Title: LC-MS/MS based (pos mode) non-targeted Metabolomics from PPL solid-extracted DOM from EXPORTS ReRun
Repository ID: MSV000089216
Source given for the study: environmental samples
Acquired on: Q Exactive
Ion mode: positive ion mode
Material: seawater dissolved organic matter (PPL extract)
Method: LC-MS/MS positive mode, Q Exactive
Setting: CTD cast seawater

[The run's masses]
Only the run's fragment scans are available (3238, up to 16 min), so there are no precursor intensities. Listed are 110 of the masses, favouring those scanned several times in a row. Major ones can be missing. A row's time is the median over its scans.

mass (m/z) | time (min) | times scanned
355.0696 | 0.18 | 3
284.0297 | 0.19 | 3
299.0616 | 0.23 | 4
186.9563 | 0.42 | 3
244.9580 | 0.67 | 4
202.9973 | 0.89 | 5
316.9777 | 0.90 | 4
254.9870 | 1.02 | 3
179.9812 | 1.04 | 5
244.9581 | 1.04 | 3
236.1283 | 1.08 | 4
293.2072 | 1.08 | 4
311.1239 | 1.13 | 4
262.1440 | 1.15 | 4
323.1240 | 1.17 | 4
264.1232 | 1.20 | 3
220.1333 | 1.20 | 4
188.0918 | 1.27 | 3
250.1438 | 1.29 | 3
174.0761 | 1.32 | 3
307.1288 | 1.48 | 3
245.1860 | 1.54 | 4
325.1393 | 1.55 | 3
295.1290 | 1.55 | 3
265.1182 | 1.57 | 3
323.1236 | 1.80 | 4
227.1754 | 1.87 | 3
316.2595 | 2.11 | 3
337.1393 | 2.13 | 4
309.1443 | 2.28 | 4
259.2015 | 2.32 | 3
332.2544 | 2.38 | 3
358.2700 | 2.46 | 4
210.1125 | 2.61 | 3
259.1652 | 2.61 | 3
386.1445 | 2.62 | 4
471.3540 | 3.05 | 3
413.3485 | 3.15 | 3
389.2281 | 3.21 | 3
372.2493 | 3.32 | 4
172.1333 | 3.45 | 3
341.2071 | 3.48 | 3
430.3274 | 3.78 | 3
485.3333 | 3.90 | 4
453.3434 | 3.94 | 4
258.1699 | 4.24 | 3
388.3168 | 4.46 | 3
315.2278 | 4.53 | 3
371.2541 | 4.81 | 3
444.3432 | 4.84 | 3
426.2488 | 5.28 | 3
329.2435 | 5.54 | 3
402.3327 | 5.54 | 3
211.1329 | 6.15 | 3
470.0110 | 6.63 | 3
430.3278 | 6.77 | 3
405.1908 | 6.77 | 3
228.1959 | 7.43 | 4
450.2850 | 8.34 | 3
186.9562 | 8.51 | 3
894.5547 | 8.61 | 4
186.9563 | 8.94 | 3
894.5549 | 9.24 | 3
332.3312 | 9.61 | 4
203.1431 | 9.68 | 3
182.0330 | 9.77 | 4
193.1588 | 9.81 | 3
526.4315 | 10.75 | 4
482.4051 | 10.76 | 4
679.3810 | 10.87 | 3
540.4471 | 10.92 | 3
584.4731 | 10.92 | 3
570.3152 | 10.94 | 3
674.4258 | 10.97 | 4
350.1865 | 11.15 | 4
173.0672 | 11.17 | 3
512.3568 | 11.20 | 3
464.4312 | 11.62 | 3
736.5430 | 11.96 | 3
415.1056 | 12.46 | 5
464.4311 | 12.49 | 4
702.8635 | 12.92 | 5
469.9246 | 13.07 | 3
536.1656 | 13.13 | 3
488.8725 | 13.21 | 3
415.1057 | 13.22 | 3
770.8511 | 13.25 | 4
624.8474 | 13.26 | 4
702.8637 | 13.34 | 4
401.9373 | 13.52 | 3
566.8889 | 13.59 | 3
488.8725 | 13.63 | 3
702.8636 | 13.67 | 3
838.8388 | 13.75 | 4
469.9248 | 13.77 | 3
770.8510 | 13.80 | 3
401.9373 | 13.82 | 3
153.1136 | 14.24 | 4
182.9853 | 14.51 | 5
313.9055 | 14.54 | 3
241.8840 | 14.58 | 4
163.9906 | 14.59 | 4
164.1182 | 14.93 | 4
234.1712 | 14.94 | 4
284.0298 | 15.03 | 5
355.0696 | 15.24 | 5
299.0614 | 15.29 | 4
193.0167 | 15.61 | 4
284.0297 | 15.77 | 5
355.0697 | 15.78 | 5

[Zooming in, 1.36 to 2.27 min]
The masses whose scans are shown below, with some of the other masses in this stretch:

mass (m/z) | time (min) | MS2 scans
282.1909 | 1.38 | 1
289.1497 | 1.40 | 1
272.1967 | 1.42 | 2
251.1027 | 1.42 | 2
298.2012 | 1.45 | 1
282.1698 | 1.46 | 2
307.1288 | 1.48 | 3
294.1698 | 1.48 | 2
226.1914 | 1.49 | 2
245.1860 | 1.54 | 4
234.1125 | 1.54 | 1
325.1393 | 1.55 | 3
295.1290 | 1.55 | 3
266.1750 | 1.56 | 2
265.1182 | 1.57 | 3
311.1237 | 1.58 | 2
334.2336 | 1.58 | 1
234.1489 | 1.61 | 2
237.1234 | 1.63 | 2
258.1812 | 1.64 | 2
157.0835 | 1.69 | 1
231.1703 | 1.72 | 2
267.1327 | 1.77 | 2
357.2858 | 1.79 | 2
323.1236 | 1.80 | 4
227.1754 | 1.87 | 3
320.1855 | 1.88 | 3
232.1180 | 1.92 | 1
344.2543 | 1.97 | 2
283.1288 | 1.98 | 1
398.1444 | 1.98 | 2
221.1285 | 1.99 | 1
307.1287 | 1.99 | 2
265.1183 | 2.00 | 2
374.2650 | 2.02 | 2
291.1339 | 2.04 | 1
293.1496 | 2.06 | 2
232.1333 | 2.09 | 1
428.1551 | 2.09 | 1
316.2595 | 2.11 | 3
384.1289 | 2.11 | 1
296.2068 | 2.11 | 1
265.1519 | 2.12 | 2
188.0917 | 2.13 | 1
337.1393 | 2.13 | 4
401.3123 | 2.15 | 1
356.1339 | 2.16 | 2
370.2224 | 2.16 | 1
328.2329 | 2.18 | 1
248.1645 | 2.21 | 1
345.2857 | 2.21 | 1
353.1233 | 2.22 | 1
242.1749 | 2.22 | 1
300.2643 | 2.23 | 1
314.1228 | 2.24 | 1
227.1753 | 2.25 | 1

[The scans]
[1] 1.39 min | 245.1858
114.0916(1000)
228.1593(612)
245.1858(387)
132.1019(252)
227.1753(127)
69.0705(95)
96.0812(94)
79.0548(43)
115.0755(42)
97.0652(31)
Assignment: [M+H]+ of C12H24N2O3; best candidate, uncertain: N-(6-aminohexanoyl)-6-aminohexanoic acid, NCCCCCC(=O)NCCCCCC(=O)O. Estimated probability 0.59. Likely class: Fatty Acyls.
Peak assignments:
69.0705 = C5H9+
79.0548 = C6H7+
96.0812 = C6H10N+
114.0916 = C6H12NO+
115.0755 = C6H11O2+
132.1019 = C6H14NO2+
227.1753 = C12H23N2O2+ (H2O lost)
228.1593 = C12H22NO3+ (NH3 lost)
245.1858 = C12H25N2O3+ precursor
Chance of each structure for C12H24N2O3 [M+H]+:
N-(6-aminohexanoyl)-6-aminohexanoic acid, NCCCCCC(=O)NCCCCCC(=O)O: 59%
something else: 41%

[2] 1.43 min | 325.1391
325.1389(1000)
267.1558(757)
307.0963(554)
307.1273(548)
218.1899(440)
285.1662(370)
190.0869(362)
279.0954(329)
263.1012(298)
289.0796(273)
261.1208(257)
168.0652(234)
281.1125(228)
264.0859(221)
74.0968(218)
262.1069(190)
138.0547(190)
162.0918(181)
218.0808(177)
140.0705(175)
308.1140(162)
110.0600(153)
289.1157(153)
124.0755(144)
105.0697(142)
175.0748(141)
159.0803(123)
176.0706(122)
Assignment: Tentative composition C15H21N2O6+. This scan alone may not settle the call.

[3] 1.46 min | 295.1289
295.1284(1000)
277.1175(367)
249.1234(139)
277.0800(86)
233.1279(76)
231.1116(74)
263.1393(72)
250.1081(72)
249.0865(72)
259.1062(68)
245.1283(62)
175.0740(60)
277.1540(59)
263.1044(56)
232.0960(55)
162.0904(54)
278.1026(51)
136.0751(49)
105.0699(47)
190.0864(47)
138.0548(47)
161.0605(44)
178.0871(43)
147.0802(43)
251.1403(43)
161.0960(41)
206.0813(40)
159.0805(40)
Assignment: Tentative composition C14H19N2O5+.

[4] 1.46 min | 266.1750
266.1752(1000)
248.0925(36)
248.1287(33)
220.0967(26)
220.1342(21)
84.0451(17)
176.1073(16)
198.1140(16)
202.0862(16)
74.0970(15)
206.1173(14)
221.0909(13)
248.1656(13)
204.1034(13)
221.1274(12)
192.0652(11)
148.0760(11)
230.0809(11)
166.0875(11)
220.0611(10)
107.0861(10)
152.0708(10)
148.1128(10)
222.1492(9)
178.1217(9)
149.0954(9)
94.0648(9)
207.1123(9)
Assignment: C15H24NO3+; most likely C15H23NO3 as [M+H]+. No structure assigned.

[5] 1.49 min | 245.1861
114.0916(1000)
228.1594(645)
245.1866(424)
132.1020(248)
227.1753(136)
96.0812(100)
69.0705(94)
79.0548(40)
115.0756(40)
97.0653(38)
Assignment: [M+H]+ of C12H24N2O3; best candidate, uncertain: N-(6-aminohexanoyl)-6-aminohexanoic acid, NCCCCCC(=O)NCCCCCC(=O)O. Estimated probability 0.59. Likely class: Fatty Acyls.
Peak assignments:
69.0705 = C5H9+
79.0548 = C6H7+
96.0812 = C6H10N+
114.0916 = C6H12NO+
115.0756 = C6H11O2+
132.1020 = C6H14NO2+
227.1753 = C12H23N2O2+ (H2O lost)
228.1594 = C12H22NO3+ (NH3 lost)
245.1866 = C12H25N2O3+ precursor
Chance of each structure for C12H24N2O3 [M+H]+:
N-(6-aminohexanoyl)-6-aminohexanoic acid, NCCCCCC(=O)NCCCCCC(=O)O: 59%
something else: 41%

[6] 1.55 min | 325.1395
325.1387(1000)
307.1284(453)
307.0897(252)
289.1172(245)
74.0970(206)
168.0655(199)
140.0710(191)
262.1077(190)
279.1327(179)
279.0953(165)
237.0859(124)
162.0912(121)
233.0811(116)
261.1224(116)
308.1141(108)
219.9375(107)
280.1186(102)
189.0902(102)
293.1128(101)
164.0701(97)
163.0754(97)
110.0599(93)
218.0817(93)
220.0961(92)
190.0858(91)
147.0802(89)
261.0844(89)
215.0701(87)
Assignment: Tentative composition C15H21N2O6+.

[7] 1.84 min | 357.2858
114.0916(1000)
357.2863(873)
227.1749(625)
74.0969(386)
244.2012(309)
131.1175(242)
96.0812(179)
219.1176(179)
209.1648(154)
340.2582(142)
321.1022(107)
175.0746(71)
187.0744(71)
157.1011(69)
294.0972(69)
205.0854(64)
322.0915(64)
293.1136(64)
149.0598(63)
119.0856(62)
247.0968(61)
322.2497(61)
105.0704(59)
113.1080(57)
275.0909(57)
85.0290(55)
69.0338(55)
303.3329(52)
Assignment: C18H37N4O3+; most likely C18H36N4O3 as [M+H]+. No structure assigned. This scan alone may not settle the call. Estimated probability 0.87.
Peak assignments:
69.0338 = C4H5O+
74.0969 = C4H12N+
85.0290 = C4H5O2+
96.0812 = C6H10N+
105.0704 = C8H9+
113.1080 = C6H13N2+
114.0916 = C6H12NO+
119.0856 = C9H11+
131.1175 = C6H15N2O+
149.0598 = C9H9O2+
157.1011 = C12H13+
209.1648 = C12H21N2O+
322.2497 = C18H32N3O2+ (H2O + NH3 lost)
357.2863 = C18H37N4O3+ precursor
Chance of each structure for C18H36N4O3 [M+H]+:
NCCCCCC(=O)NCCCCCC(=O)NCCCCCC(N)=O (in silico): 17%
something else: 83%

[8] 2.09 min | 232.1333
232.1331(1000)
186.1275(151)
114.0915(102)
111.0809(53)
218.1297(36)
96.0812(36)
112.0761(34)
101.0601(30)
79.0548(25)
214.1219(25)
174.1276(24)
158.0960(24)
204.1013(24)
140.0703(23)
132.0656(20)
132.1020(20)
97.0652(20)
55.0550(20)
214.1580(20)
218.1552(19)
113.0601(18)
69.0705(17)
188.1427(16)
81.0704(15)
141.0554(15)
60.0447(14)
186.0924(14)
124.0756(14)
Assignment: Composition C14H18NO2+; not identified further. This scan alone may not settle the call. Estimated probability 0.96.
Peak assignments:
55.0550 = C4H7+
60.0447 = C2H6NO+
69.0705 = C5H9+
79.0548 = C6H7+
81.0704 = C6H9+
96.0812 = C6H10N+
97.0652 = C6H9O+
101.0601 = C5H9O2+
111.0809 = C7H11O+
112.0761 = C6H10NO+
113.0601 = C6H9O2+
114.0915 = C6H12NO+
124.0756 = C7H10NO+
132.1020 = C6H14NO2+
140.0703 = C7H10NO2+ (C7H8 lost)
158.0960 = C11H12N+ (C3H6O2 lost)
174.1276 = C12H16N+ (C2H2O2 lost)
186.0924 = C12H12NO+ (C2H6O lost)
186.1275 = C13H16N+ (CH2O2 lost)
232.1331 = C14H18NO2+ precursor

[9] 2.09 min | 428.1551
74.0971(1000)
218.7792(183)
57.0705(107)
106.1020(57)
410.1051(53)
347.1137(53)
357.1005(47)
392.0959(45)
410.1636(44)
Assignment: Formula candidates: C19H26NO10+ 0.59. Under C19H26NO10+: peaks explained: 347.1137 C18H19O7+, 57.0705 C4H9+. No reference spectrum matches.

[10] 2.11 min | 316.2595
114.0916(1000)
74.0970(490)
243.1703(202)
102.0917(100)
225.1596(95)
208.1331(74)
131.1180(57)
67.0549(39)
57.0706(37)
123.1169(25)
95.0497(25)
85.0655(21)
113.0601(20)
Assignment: Formula candidates: C16H34N3O3+ 0.77. The first would be C16H33N3O3 as [M+H]+. Under C16H34N3O3+: fragments: 243.1703 C12H23N2O3+, 131.1180 C6H15N2O+, 114.0916 C6H12NO+, 102.0917 C5H12NO+, 74.0970 C4H12N+. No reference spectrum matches.

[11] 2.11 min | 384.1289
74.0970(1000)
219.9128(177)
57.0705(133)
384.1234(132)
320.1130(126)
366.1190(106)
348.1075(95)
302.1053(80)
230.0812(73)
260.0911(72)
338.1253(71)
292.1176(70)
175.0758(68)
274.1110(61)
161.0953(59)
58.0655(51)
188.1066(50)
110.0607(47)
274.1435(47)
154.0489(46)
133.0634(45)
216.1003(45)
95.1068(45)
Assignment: Tentative composition C17H22NO9+. This scan alone may not settle the call. Estimated probability 0.80.
Peak assignments:
57.0705 = C4H9+
58.0655 = C3H8N+
74.0970 = C4H12N+
110.0607 = C6H8NO+
175.0758 = C11H11O2+
188.1066 = C12H14NO+
230.0812 = C13H12NO3+
320.1130 = C16H18NO6+ (CH2O2 + H2O lost)
338.1253 = C16H20NO7+ (CH2O2 lost)
366.1190 = C17H20NO8+ (H2O lost)

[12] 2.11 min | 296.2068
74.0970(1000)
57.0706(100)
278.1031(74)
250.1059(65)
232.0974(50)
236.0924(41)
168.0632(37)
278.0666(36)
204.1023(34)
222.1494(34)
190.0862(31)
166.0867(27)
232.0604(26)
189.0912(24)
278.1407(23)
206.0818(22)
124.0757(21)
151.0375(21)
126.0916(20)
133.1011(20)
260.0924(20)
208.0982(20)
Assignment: Low-mass fragments fit 74.0970 C4H12N+. Formula candidates: C13H30NO6+ 0.35. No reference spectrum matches.

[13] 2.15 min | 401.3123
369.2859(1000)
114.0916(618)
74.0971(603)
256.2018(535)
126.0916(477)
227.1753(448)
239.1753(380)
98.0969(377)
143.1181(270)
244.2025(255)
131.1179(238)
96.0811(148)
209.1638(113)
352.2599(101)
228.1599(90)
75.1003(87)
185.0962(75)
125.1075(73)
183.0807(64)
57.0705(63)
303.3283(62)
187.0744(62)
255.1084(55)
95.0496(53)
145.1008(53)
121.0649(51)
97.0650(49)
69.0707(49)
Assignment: C20H41N4O4+; most likely C20H40N4O4 as [M+H]+. No structure assigned. Estimated probability 0.87.
Peak assignments:
57.0705 = C4H9+
69.0707 = C5H9+
74.0971 = C4H12N+
95.0496 = C6H7O+
96.0811 = C6H10N+
97.0650 = C6H9O+
98.0969 = C6H12N+
114.0916 = C6H12NO+
121.0649 = C8H9O+
125.1075 = C7H13N2+
126.0916 = C7H12NO+
131.1179 = C6H15N2O+
143.1181 = C7H15N2O+
145.1008 = C11H13+
183.0807 = C13H11O+
185.0962 = C13H13O+
227.1753 = C12H23N2O2+
228.1599 = C12H22NO3+
239.1753 = C13H23N2O2+
244.2025 = C12H26N3O2+
256.2018 = C13H26N3O2+
352.2599 = C19H34N3O3+

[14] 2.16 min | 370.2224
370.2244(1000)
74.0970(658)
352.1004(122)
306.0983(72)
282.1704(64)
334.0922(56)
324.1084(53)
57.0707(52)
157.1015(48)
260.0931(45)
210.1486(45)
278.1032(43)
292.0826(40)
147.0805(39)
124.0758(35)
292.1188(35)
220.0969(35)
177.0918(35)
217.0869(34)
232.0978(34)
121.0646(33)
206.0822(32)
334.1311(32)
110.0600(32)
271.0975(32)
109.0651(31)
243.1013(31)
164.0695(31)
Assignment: Tentative composition C19H32NO6+. Estimated probability 0.65.
Peak assignments:
57.0707 = C4H9+
74.0970 = C4H12N+
109.0651 = C7H9O+
110.0600 = C6H8NO+
121.0646 = C8H9O+
124.0758 = C7H10NO+
147.0805 = C10H11O+
157.1015 = C12H13+
177.0918 = C11H13O2+
210.1486 = C12H20NO2+
282.1704 = C15H24NO4+ (C4H8O2 lost)
370.2244 = C19H32NO6+ precursor

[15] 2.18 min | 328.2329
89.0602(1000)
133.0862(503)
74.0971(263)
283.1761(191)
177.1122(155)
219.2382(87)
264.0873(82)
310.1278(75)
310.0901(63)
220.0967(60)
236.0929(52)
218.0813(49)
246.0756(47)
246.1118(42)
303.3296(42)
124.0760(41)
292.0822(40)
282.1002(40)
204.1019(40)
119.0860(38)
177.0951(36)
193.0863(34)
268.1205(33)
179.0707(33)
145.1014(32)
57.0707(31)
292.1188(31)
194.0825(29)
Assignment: Tentative composition C14H34NO7+. This scan alone may not settle the call. Estimated probability 0.76.
Peak assignments:
89.0602 = C4H9O2+
133.0862 = C6H13O3+
177.1122 = C8H17O4+
283.1761 = C12H27O7+ (C2H7N lost)

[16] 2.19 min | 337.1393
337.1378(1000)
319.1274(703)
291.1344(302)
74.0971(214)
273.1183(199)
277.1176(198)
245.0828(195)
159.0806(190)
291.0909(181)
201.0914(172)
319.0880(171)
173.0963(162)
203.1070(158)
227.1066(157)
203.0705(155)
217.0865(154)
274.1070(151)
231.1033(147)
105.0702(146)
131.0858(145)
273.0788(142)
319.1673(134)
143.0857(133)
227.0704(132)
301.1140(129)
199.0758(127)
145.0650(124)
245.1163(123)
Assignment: Mass differences fit CH2O2 to 291.1344. Low-mass fragments fit 159.0806 C11H11O+, 145.0650 C10H9O+, 143.0857 C11H11+, 131.0858 C10H11+, 105.0702 C8H9+, 74.0971 C4H12N+. No formula scored well. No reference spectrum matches.

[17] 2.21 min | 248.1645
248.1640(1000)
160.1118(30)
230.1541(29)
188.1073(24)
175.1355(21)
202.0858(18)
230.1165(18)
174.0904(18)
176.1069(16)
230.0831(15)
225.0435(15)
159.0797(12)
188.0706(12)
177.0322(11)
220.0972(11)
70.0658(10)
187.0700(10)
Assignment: Composition C15H22NO2+; not identified further.

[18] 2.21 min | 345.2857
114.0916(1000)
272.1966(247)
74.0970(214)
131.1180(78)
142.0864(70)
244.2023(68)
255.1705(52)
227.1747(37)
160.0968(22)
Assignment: Low-mass fragments fit 142.0864 C7H12NO2+, 131.1180 C6H15N2O+, 114.0916 C6H12NO+, 74.0970 C4H12N+. Formula candidates: C17H37N4O3+ 0.29. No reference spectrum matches.

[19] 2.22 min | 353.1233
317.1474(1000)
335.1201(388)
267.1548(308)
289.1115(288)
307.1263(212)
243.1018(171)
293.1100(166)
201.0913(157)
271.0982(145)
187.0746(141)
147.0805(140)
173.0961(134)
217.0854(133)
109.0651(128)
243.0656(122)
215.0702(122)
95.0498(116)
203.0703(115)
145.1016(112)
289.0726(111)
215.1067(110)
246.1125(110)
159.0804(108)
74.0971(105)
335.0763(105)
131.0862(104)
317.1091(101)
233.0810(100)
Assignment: Tentative composition C17H21O8+.

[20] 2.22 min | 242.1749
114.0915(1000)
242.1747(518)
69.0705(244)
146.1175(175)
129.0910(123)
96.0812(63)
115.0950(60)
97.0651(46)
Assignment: C13H24NO3+; most likely C13H23NO3 as [M+H]+. No structure assigned. Estimated probability 0.70.
Peak assignments:
69.0705 = C5H9+
96.0812 = C6H10N+
97.0651 = C6H9O+
114.0915 = C6H12NO+
129.0910 = C7H13O2+
146.1175 = C7H16NO2+ (C6H8O lost)
242.1747 = C13H24NO3+ precursor

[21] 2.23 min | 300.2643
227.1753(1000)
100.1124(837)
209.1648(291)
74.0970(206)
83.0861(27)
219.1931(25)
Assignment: Low-mass fragments fit 100.1124 C6H14N+, 74.0970 C4H12N+. No formula scored well. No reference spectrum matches.

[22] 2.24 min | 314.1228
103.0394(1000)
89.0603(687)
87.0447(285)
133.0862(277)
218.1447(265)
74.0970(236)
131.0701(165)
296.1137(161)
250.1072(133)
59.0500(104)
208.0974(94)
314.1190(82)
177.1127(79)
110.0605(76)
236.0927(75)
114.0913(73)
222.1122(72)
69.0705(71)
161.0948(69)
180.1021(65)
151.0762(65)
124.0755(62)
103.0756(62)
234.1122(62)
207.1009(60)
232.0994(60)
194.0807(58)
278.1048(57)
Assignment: Tentative composition C14H20NO7+. This scan alone may not settle the call. Estimated probability 0.90.
Peak assignments:
59.0500 = C3H7O+
69.0705 = C5H9+
87.0447 = C4H7O2+
89.0603 = C4H9O2+
103.0394 = C4H7O3+
103.0756 = C5H11O2+
131.0701 = C6H11O3+
133.0862 = C6H13O3+
151.0762 = C9H11O2+
177.1127 = C8H17O4+
180.1021 = C10H14NO2+
208.0974 = C11H14NO3+
222.1122 = C12H16NO3+ (C2H4O4 lost)
234.1122 = C13H16NO3+ (CH4O4 lost)
236.0927 = C12H14NO4+ (C2H6O3 lost)
250.1072 = C13H16NO4+ (CH2O2 + H2O lost)
296.1137 = C14H18NO6+ (H2O lost)

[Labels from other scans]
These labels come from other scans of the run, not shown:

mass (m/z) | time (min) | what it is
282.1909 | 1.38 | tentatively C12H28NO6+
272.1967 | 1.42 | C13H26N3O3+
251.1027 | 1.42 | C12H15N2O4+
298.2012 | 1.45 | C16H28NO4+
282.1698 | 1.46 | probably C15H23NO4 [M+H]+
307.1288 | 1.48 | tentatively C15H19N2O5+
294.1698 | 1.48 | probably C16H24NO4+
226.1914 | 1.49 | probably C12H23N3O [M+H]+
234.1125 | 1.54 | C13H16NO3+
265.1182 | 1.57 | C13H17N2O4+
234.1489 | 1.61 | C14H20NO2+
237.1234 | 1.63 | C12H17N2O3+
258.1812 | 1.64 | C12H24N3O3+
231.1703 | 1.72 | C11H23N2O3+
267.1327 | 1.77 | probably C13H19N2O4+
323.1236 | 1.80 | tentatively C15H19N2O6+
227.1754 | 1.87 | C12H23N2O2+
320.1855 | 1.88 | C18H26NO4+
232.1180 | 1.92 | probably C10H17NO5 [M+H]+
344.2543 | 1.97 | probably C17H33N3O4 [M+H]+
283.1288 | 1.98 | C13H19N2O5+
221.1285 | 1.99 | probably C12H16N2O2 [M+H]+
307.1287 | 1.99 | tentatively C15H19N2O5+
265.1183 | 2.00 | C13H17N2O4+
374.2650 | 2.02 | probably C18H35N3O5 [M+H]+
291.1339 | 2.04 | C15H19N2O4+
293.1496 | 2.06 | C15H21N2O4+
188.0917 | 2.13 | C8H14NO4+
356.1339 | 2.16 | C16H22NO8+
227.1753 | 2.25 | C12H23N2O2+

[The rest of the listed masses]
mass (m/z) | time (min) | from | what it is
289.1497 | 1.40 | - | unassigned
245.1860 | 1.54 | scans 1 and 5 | tentatively N-(6-aminohexanoyl)-6-aminohexanoic acid, C12H24N2O3 [M+H]+, usually a lab contaminant
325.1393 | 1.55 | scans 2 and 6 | tentatively C15H21N2O6+
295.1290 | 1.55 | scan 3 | tentatively C14H19N2O5+
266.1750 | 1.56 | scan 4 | probably C15H23NO3 [M+H]+
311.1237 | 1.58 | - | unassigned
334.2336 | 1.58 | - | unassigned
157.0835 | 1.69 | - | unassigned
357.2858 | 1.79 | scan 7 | probably C18H36N4O3 [M+H]+
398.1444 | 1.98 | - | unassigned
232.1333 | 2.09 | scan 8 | probably C14H18NO2+
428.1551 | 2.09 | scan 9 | unassigned
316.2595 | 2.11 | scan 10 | unassigned
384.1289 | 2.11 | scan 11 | tentatively C17H22NO9+
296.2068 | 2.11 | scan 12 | unassigned
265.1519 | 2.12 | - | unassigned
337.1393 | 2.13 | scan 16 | unassigned
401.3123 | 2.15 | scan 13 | probably C20H40N4O4 [M+H]+
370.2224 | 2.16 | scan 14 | tentatively C19H32NO6+
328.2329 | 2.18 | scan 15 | tentatively C14H34NO7+, in a PEG-type series, so probably a contaminant
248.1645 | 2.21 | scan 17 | probably C15H22NO2+
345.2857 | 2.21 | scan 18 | unassigned
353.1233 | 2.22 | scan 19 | tentatively C17H21O8+
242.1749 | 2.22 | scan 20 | probably C13H23NO3 [M+H]+
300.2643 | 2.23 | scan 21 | unassigned
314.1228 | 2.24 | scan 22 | tentatively C14H20NO7+